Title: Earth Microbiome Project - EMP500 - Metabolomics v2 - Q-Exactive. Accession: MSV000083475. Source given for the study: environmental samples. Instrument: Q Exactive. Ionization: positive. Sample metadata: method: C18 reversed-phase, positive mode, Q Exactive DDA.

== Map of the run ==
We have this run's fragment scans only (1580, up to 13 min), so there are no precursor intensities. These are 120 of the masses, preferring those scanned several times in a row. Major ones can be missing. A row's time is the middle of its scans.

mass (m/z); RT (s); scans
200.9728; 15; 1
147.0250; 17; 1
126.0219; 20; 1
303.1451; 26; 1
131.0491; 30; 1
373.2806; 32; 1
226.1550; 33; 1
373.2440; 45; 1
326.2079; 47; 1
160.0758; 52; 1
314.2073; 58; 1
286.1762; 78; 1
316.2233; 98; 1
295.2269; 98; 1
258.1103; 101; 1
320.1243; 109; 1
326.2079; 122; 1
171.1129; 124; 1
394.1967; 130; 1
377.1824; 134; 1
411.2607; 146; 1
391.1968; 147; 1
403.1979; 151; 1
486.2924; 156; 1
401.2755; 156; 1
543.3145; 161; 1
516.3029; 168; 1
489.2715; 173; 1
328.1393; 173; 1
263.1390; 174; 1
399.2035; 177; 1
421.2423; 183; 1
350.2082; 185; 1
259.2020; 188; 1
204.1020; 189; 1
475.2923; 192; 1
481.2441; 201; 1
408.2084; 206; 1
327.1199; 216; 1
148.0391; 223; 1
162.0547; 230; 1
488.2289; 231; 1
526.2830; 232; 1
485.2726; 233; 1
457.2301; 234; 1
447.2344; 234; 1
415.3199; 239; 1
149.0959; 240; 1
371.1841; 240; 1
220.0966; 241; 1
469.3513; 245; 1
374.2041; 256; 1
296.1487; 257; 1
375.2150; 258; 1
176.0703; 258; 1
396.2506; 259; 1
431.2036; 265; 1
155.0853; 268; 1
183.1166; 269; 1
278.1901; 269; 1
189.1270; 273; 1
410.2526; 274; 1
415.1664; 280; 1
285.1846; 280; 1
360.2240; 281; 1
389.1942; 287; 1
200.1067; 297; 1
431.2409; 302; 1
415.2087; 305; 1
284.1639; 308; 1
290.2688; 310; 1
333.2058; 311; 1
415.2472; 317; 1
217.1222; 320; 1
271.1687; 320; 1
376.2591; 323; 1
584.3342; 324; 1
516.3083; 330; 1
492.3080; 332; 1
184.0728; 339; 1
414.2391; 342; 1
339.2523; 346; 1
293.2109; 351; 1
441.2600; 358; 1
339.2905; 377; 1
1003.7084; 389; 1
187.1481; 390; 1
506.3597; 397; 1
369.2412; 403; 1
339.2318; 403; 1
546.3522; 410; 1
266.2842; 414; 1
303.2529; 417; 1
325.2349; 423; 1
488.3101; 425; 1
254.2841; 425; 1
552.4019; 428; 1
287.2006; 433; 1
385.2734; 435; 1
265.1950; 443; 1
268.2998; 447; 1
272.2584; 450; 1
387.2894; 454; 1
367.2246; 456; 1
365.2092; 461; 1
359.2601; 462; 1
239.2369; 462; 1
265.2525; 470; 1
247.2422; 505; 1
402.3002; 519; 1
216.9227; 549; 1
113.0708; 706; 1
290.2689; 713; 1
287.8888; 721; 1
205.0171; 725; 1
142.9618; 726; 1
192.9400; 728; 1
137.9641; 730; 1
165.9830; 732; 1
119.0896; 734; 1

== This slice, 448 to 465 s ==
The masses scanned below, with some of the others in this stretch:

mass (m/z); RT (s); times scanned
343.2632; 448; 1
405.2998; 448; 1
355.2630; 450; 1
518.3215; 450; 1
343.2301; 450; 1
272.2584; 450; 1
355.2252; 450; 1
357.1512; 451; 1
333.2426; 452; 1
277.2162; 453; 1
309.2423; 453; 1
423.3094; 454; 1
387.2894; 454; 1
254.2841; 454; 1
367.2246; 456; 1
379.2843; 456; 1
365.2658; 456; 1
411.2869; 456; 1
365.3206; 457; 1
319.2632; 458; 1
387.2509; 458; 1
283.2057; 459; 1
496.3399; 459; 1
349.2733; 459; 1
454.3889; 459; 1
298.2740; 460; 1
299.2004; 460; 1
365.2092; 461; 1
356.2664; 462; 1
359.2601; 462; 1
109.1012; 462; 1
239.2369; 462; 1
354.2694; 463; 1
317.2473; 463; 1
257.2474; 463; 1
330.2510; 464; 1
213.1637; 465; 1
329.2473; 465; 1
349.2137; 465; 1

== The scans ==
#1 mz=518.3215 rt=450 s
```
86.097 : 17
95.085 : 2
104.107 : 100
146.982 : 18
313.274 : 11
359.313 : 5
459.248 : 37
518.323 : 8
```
C24H50NO7P, seen as [M+Na]+: LPC 16:0.
Annotated peaks: 86.097: C5H12N+; 95.085: C7H11+; 104.107: C5H14NO+; 146.982: C2H5NaO4P+; 313.274: C19H37O3+; 459.248: C21H41NaO7P+ (C3H9N lost); 518.323: C24H50NNaO7P+ (precursor)

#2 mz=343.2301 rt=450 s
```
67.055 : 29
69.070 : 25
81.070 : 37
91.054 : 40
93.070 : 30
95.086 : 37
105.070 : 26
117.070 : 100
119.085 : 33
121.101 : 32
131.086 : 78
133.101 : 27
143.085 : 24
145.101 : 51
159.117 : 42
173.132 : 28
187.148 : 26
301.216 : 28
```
Formula candidates: C19H35O3S+, score 0.72. Assuming C19H35O3S+: fragments: 187.148 C14H19+, 173.132 C13H17+, 159.117 C12H15+, 145.101 C11H13+, 143.085 C11H11+, 133.101 C10H13+, 131.086 C10H11+, 121.101 C9H13+, 119.085 C9H11+, 117.070 C9H9+, 105.070 C8H9+, 95.086 C7H11+, 93.070 C7H9+, 91.054 C7H7+, 81.070 C6H9+, 69.070 C5H9+, 67.055 C5H7+.

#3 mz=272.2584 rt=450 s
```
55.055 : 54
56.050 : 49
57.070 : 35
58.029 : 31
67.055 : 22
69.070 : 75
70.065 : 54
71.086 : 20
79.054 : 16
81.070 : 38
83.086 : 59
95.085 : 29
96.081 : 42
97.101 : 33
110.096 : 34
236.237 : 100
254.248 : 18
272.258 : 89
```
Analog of SPB 17:1;O2; mass difference -14.0157, -CH2. Formula C16H33NO2, [M+H]+. Suggests one CH2 fewer (demethylated form or lower homolog). Treat the relationship as a lead only.
Annotated peaks: 55.055: C4H7+; 56.050: C3H6N+; 57.070: C4H9+; 58.029: C2H4NO+; 67.055: C5H7+; 69.070: C5H9+; 70.065: C4H8N+; 71.086: C5H11+; 79.054: C6H7+; 81.070: C6H9+; 83.086: C6H11+; 95.085: C7H11+; 96.081: C6H10N+; 97.101: C7H13+; 110.096: C7H12N+; 236.237: C16H30N+ (2 H2O lost); 254.248: C16H32NO+ (H2O lost); 272.258: C16H34NO2+ (precursor)

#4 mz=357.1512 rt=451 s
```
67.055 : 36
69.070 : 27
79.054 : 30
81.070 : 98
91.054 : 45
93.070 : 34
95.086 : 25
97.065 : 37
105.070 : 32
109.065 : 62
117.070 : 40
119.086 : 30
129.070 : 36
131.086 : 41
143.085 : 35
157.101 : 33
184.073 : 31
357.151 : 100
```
Probably not a sample metabolite as such: iron adduct ion, FeC17H32NOCl+. A better scan would help confirm this. Confidence 0.79.

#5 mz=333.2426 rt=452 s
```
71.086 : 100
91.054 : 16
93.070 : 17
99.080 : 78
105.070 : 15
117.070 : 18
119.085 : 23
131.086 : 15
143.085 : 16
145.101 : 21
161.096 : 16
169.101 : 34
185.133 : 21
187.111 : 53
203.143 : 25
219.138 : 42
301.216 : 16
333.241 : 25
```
Ion formula C21H33O3+; adduct and structure open. Confidence 1.00.
Annotated peaks: 71.086: C5H11+; 91.054: C7H7+; 93.070: C7H9+; 99.080: C6H11O+; 105.070: C8H9+; 117.070: C9H9+; 119.085: C9H11+; 131.086: C10H11+; 143.085: C11H11+; 145.101: C11H13+; 161.096: C11H13O+; 169.101: C13H13+; 185.133: C14H17+; 187.111: C13H15O+; 203.143: C14H19O+; 219.138: C14H19O2+; 301.216: C20H29O2+ (CH4O lost); 333.241: C21H33O3+ (precursor)

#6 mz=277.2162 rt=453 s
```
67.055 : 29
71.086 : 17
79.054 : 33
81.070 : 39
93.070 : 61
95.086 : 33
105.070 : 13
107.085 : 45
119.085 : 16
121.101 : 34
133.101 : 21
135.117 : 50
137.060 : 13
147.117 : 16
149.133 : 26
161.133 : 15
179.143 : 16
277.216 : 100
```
Ion formula C18H29O2+; adduct and structure open. Confidence 1.00.
Annotated peaks: 67.055: C5H7+; 71.086: C5H11+; 79.054: C6H7+; 81.070: C6H9+; 93.070: C7H9+; 95.086: C7H11+; 105.070: C8H9+; 107.085: C8H11+; 119.085: C9H11+; 121.101: C9H13+; 133.101: C10H13+; 135.117: C10H15+; 137.060: C8H9O2+; 147.117: C11H15+; 149.133: C11H17+; 161.133: C12H17+; 179.143: C12H19O+ (C6H10O lost); 277.216: C18H29O2+ (precursor)

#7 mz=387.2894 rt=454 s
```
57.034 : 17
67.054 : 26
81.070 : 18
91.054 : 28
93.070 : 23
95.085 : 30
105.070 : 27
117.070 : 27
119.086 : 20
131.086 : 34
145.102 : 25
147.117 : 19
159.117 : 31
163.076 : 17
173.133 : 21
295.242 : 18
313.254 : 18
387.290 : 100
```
Small ions: 173.133 C13H17+, 159.117 C12H15+, 147.117 C11H15+, 145.102 C11H13+, 131.086 C10H11+, 119.086 C9H11+, 117.070 C9H9+, 105.070 C8H9+, 95.085 C7H11+, 93.070 C7H9+, 91.054 C7H7+, 81.070 C6H9+, 67.054 C5H7+. Possible markers: 91.054 (benzyl or tropylium).

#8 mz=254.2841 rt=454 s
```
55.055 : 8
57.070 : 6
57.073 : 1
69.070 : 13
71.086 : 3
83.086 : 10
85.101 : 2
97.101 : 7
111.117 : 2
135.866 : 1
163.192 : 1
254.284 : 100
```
Ion formula C17H36N+; adduct and structure open. Confidence 1.00.
Annotated peaks: 55.055: C4H7+; 57.070: C4H9+; 69.070: C5H9+; 71.086: C5H11+; 83.086: C6H11+; 85.101: C6H13+; 97.101: C7H13+; 111.117: C8H15+; 254.284: C17H36N+ (precursor)

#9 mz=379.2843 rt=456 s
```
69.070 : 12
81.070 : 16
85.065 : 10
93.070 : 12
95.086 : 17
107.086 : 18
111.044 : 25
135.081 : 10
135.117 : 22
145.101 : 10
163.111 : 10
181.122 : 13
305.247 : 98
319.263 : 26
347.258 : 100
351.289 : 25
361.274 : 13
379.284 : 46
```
Ion formula C23H39O4+; adduct and structure open. Confidence 0.99.
Annotated peaks: 69.070: C5H9+; 81.070: C6H9+; 85.065: C5H9O+; 93.070: C7H9+; 95.086: C7H11+; 107.086: C8H11+; 111.044: C6H7O2+; 135.081: C9H11O+; 135.117: C10H15+; 145.101: C11H13+; 163.111: C11H15O+; 181.122: C11H17O2+; 305.247: C20H33O2+ (C3H6O2 lost); 319.263: C21H35O2+ (C2H4O2 lost); 347.258: C22H35O3+ (CH4O lost); 351.289: C22H39O3+ (CO lost); 361.274: C23H37O3+ (H2O lost); 379.284: C23H39O4+ (precursor)

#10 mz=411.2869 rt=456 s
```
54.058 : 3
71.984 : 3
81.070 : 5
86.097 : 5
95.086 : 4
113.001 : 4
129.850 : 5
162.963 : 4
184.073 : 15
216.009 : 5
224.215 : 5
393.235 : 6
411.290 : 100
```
Small ions: 95.086 C7H11+, 86.097 C5H12N+, 81.070 C6H9+.

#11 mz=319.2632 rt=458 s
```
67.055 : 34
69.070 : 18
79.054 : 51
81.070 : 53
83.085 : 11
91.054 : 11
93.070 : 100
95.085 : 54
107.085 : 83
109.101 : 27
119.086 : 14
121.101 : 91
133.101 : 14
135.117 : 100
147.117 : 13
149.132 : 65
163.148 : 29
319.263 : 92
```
Ion formula C21H35O2+; adduct and structure open. Confidence 1.00.
Annotated peaks: 67.055: C5H7+; 69.070: C5H9+; 79.054: C6H7+; 81.070: C6H9+; 83.085: C6H11+; 91.054: C7H7+; 93.070: C7H9+; 95.085: C7H11+; 107.085: C8H11+; 109.101: C8H13+; 119.086: C9H11+; 121.101: C9H13+; 133.101: C10H13+; 135.117: C10H15+; 147.117: C11H15+; 149.132: C11H17+; 163.148: C12H19+; 319.263: C21H35O2+ (precursor)

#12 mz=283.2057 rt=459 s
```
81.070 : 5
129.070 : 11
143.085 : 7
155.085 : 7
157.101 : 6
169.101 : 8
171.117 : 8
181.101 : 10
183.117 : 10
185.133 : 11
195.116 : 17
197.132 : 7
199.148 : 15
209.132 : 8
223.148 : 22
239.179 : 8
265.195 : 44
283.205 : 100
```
Ion formula C20H27O+; adduct and structure open. Confidence 1.00.
Annotated peaks: 81.070: C6H9+; 129.070: C10H9+; 143.085: C11H11+; 155.085: C12H11+; 157.101: C12H13+; 169.101: C13H13+; 171.117: C13H15+; 181.101: C14H13+; 183.117: C14H15+; 185.133: C14H17+ (C6H10O lost); 195.116: C15H15+ (C5H12O lost); 197.132: C15H17+ (C5H10O lost); 199.148: C15H19+ (C5H8O lost); 209.132: C16H17+ (C4H10O lost); 223.148: C17H19+ (C3H8O lost); 239.179: C18H23+ (C2H4O lost); 265.195: C20H25+ (H2O lost); 283.205: C20H27O+ (precursor)

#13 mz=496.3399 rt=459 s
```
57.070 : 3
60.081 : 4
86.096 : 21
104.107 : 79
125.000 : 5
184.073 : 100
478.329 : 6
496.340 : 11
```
lysophosphatidylcholine; LPC 16:0; C24H50NO7P; [M+H]+.
Annotated peaks: 60.081: C3H10N+; 86.096: C5H12N+; 104.107: C5H14NO+; 125.000: C2H6O4P+; 184.073: C5H15NO4P+; 478.329: C24H49NO6P+ (H2O lost); 496.340: C24H51NO7P+ (precursor)

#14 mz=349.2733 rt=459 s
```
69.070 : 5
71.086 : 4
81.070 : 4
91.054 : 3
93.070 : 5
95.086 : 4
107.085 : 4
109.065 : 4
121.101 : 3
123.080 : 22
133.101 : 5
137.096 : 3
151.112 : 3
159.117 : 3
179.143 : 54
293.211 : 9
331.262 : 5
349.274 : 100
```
Ion formula C22H37O3+; adduct and structure open. Confidence 0.99.
Annotated peaks: 69.070: C5H9+; 71.086: C5H11+; 81.070: C6H9+; 91.054: C7H7+; 93.070: C7H9+; 95.086: C7H11+; 107.085: C8H11+; 109.065: C7H9O+; 121.101: C9H13+; 123.080: C8H11O+; 133.101: C10H13+; 137.096: C9H13O+; 151.112: C10H15O+; 159.117: C12H15+; 179.143: C12H19O+; 293.211: C18H29O3+ (C4H8 lost); 331.262: C22H35O2+ (H2O lost); 349.274: C22H37O3+ (precursor)

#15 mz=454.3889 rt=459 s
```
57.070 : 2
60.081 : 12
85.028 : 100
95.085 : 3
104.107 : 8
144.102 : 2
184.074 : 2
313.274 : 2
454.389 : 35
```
Ion formula C27H52NO4+; adduct and structure open. Confidence 0.96. Likely class: Fatty Acyls.
Annotated peaks: 60.081: C3H10N+; 85.028: C4H5O2+; 104.107: C5H14NO+; 454.389: C27H52NO4+ (precursor)

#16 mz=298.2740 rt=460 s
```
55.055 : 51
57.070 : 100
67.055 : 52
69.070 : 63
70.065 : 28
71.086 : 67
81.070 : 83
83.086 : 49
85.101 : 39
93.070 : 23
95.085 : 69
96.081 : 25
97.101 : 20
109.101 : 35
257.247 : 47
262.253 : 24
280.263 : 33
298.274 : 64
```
Ion formula C18H36NO2+; adduct and structure open. Confidence 1.00.
Annotated peaks: 55.055: C4H7+; 57.070: C4H9+; 67.055: C5H7+; 69.070: C5H9+; 71.086: C5H11+; 81.070: C6H9+; 83.086: C6H11+; 85.101: C6H13+; 93.070: C7H9+; 95.085: C7H11+; 97.101: C7H13+; 109.101: C8H13+; 257.247: C16H33O2+ (C2H3N lost); 262.253: C18H32N+ (2 H2O lost); 280.263: C18H34NO+ (H2O lost); 298.274: C18H36NO2+ (precursor)

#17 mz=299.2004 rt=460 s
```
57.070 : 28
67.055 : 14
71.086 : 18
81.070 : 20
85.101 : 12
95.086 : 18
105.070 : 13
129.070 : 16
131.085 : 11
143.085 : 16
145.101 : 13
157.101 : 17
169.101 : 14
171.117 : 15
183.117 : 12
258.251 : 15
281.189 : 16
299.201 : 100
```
Ion formula C20H27O2+; adduct and structure open. Confidence 1.00.
Annotated peaks: 57.070: C4H9+; 67.055: C5H7+; 71.086: C5H11+; 81.070: C6H9+; 85.101: C6H13+; 95.086: C7H11+; 105.070: C8H9+; 129.070: C10H9+; 131.085: C10H11+; 143.085: C11H11+; 145.101: C11H13+; 157.101: C12H13+; 169.101: C13H13+; 171.117: C13H15+; 183.117: C14H15+; 281.189: C20H25O+ (H2O lost); 299.201: C20H27O2+ (precursor)

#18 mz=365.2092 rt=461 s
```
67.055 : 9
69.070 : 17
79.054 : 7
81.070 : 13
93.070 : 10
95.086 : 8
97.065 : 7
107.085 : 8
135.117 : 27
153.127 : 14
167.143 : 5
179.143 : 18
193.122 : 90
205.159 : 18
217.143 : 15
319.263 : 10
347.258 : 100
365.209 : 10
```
Ion formula probably C22H30NaO3+. This ion alone may not settle the call. Confidence 0.82.
Annotated peaks: 67.055: C5H7+; 69.070: C5H9+; 79.054: C6H7+; 81.070: C6H9+; 93.070: C7H9+; 95.086: C7H11+; 97.065: C6H9O+; 107.085: C8H11+; 135.117: C10H15+; 153.127: C10H17O+; 167.143: C11H19O+; 179.143: C12H19O+; 193.122: C12H17O2+; 205.159: C14H21O+; 365.209: C22H30NaO3+ (precursor)

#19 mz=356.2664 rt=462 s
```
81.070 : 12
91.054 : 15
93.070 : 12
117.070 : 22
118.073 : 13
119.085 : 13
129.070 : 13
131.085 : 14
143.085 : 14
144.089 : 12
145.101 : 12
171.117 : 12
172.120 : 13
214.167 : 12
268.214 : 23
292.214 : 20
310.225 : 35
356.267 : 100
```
Ion formula C24H35O2+; adduct and structure open. What was isolated is the M+1 isotope of that ion.

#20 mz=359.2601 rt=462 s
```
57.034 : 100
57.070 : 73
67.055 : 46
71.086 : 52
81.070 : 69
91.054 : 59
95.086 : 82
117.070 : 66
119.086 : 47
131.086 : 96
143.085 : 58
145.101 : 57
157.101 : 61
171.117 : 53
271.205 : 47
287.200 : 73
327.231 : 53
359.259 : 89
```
A weak lead: FA 22:6;O methyl ester, C23H34O3, [M+H]+. Confidence 0.51.
Annotated peaks: 57.034: C3H5O+; 57.070: C4H9+; 67.055: C5H7+; 71.086: C5H11+; 81.070: C6H9+; 91.054: C7H7+; 95.086: C7H11+; 117.070: C9H9+; 119.086: C9H11+; 131.086: C10H11+; 143.085: C11H11+; 145.101: C11H13+; 157.101: C12H13+; 171.117: C13H15+; 271.205: C19H27O+ (C4H8O2 lost); 287.200: C19H27O2+ (C4H8O lost); 327.231: C22H31O2+ (CH4O lost); 359.259: C23H35O3+ (precursor)

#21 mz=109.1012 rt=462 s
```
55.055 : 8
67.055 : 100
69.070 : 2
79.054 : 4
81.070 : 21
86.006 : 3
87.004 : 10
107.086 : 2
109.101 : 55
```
Ion formula C8H13+; adduct and structure open. May be an in-source fragment. Confidence 1.00.
Annotated peaks: 55.055: C4H7+ (C4H6 lost); 67.055: C5H7+ (C3H6 lost); 79.054: C6H7+ (C2H6 lost); 81.070: C6H9+ (C2H4 lost); 109.101: C8H13+ (precursor)

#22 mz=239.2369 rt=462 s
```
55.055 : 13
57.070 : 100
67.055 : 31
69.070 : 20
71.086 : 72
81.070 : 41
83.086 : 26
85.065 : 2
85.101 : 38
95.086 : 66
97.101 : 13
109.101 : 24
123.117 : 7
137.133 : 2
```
Ion formula C16H31O+; adduct and structure open. Confidence 1.00.
Annotated peaks: 55.055: C4H7+; 57.070: C4H9+; 67.055: C5H7+; 69.070: C5H9+; 71.086: C5H11+; 81.070: C6H9+; 83.086: C6H11+; 85.101: C6H13+; 95.086: C7H11+; 97.101: C7H13+; 109.101: C8H13+; 123.117: C9H15+

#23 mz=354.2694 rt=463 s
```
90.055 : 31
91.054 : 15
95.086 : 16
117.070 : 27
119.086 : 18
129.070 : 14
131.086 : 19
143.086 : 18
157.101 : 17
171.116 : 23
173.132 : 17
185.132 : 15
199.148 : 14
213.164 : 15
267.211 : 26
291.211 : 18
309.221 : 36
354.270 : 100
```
Small ions: 143.086 C11H11+, 131.086 C10H11+, 129.070 C10H9+, 119.086 C9H11+, 117.070 C9H9+, 95.086 C7H11+, 91.054 C7H7+, 90.055 C3H8NO2+. Possible markers: 91.054 (benzyl or tropylium).

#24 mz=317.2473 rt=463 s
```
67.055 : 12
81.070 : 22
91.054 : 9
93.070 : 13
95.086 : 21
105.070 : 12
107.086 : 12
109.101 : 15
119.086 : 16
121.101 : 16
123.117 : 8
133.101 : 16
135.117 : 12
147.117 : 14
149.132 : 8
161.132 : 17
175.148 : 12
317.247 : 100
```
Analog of FA 22:5; mass difference -14.0157, -CH2. Ion C21H33O2+, neutral C21H32O2. Reads as one CH2 fewer (demethylated form or lower homolog). The scaffold is a hypothesis.
Annotated peaks: 67.055: C5H7+; 81.070: C6H9+; 91.054: C7H7+; 93.070: C7H9+; 95.086: C7H11+; 105.070: C8H9+; 107.086: C8H11+; 109.101: C8H13+; 119.086: C9H11+; 121.101: C9H13+; 123.117: C9H15+; 133.101: C10H13+; 135.117: C10H15+; 147.117: C11H15+; 149.132: C11H17+; 161.132: C12H17+; 175.148: C13H19+; 317.247: C21H33O2+ (precursor)

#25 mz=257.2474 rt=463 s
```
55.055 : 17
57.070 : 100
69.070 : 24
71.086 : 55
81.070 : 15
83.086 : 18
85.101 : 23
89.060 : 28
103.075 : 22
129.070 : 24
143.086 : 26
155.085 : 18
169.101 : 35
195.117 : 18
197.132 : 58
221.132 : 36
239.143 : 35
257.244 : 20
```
Ion formula C16H33O2+; adduct and structure open. Confidence 0.99.
Annotated peaks: 55.055: C4H7+; 57.070: C4H9+; 69.070: C5H9+; 71.086: C5H11+; 81.070: C6H9+; 83.086: C6H11+; 85.101: C6H13+; 103.075: C5H11O2+

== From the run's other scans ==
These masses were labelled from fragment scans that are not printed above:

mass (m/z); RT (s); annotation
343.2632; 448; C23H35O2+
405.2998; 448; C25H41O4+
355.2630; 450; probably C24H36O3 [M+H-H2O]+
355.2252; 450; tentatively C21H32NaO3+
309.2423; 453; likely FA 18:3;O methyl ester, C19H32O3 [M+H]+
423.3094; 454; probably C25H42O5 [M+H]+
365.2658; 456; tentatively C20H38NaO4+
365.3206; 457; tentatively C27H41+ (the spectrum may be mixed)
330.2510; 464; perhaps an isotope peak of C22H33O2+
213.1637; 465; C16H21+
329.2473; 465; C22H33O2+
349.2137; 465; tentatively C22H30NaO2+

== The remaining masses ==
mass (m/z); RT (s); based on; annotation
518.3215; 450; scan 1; putatively LPC 16:0, C24H50NO7P [M+Na]+
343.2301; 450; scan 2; no label
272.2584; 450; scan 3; probably C16H33NO2 [M+H]+
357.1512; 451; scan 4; probably an iron adduct ion
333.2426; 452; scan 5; C21H33O3+
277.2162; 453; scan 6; C18H29O2+
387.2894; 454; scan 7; no label
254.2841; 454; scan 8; C17H36N+
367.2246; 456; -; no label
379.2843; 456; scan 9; C23H39O4+
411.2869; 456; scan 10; no label
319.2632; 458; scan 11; C21H35O2+
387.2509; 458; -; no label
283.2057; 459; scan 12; C20H27O+
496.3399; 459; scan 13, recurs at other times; LPC 16:0, C24H50NO7P [M+H]+ (perhaps background, or a peak's tail)
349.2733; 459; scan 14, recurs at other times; C22H37O3+ (perhaps background, or a peak's tail)
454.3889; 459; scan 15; C27H52NO4+
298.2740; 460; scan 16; C18H36NO2+
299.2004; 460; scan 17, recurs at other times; C20H27O2+ (perhaps background, or a peak's tail)
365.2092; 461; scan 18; tentatively C22H30NaO3+
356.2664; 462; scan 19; perhaps an isotope peak of C24H35O2+
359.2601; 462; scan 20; tentatively FA 22:6;O methyl ester, C23H34O3 [M+H]+
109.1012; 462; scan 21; C8H13+
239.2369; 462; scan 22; C16H31O+
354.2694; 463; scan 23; no label
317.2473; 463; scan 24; C21H33O2+
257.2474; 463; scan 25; C16H33O2+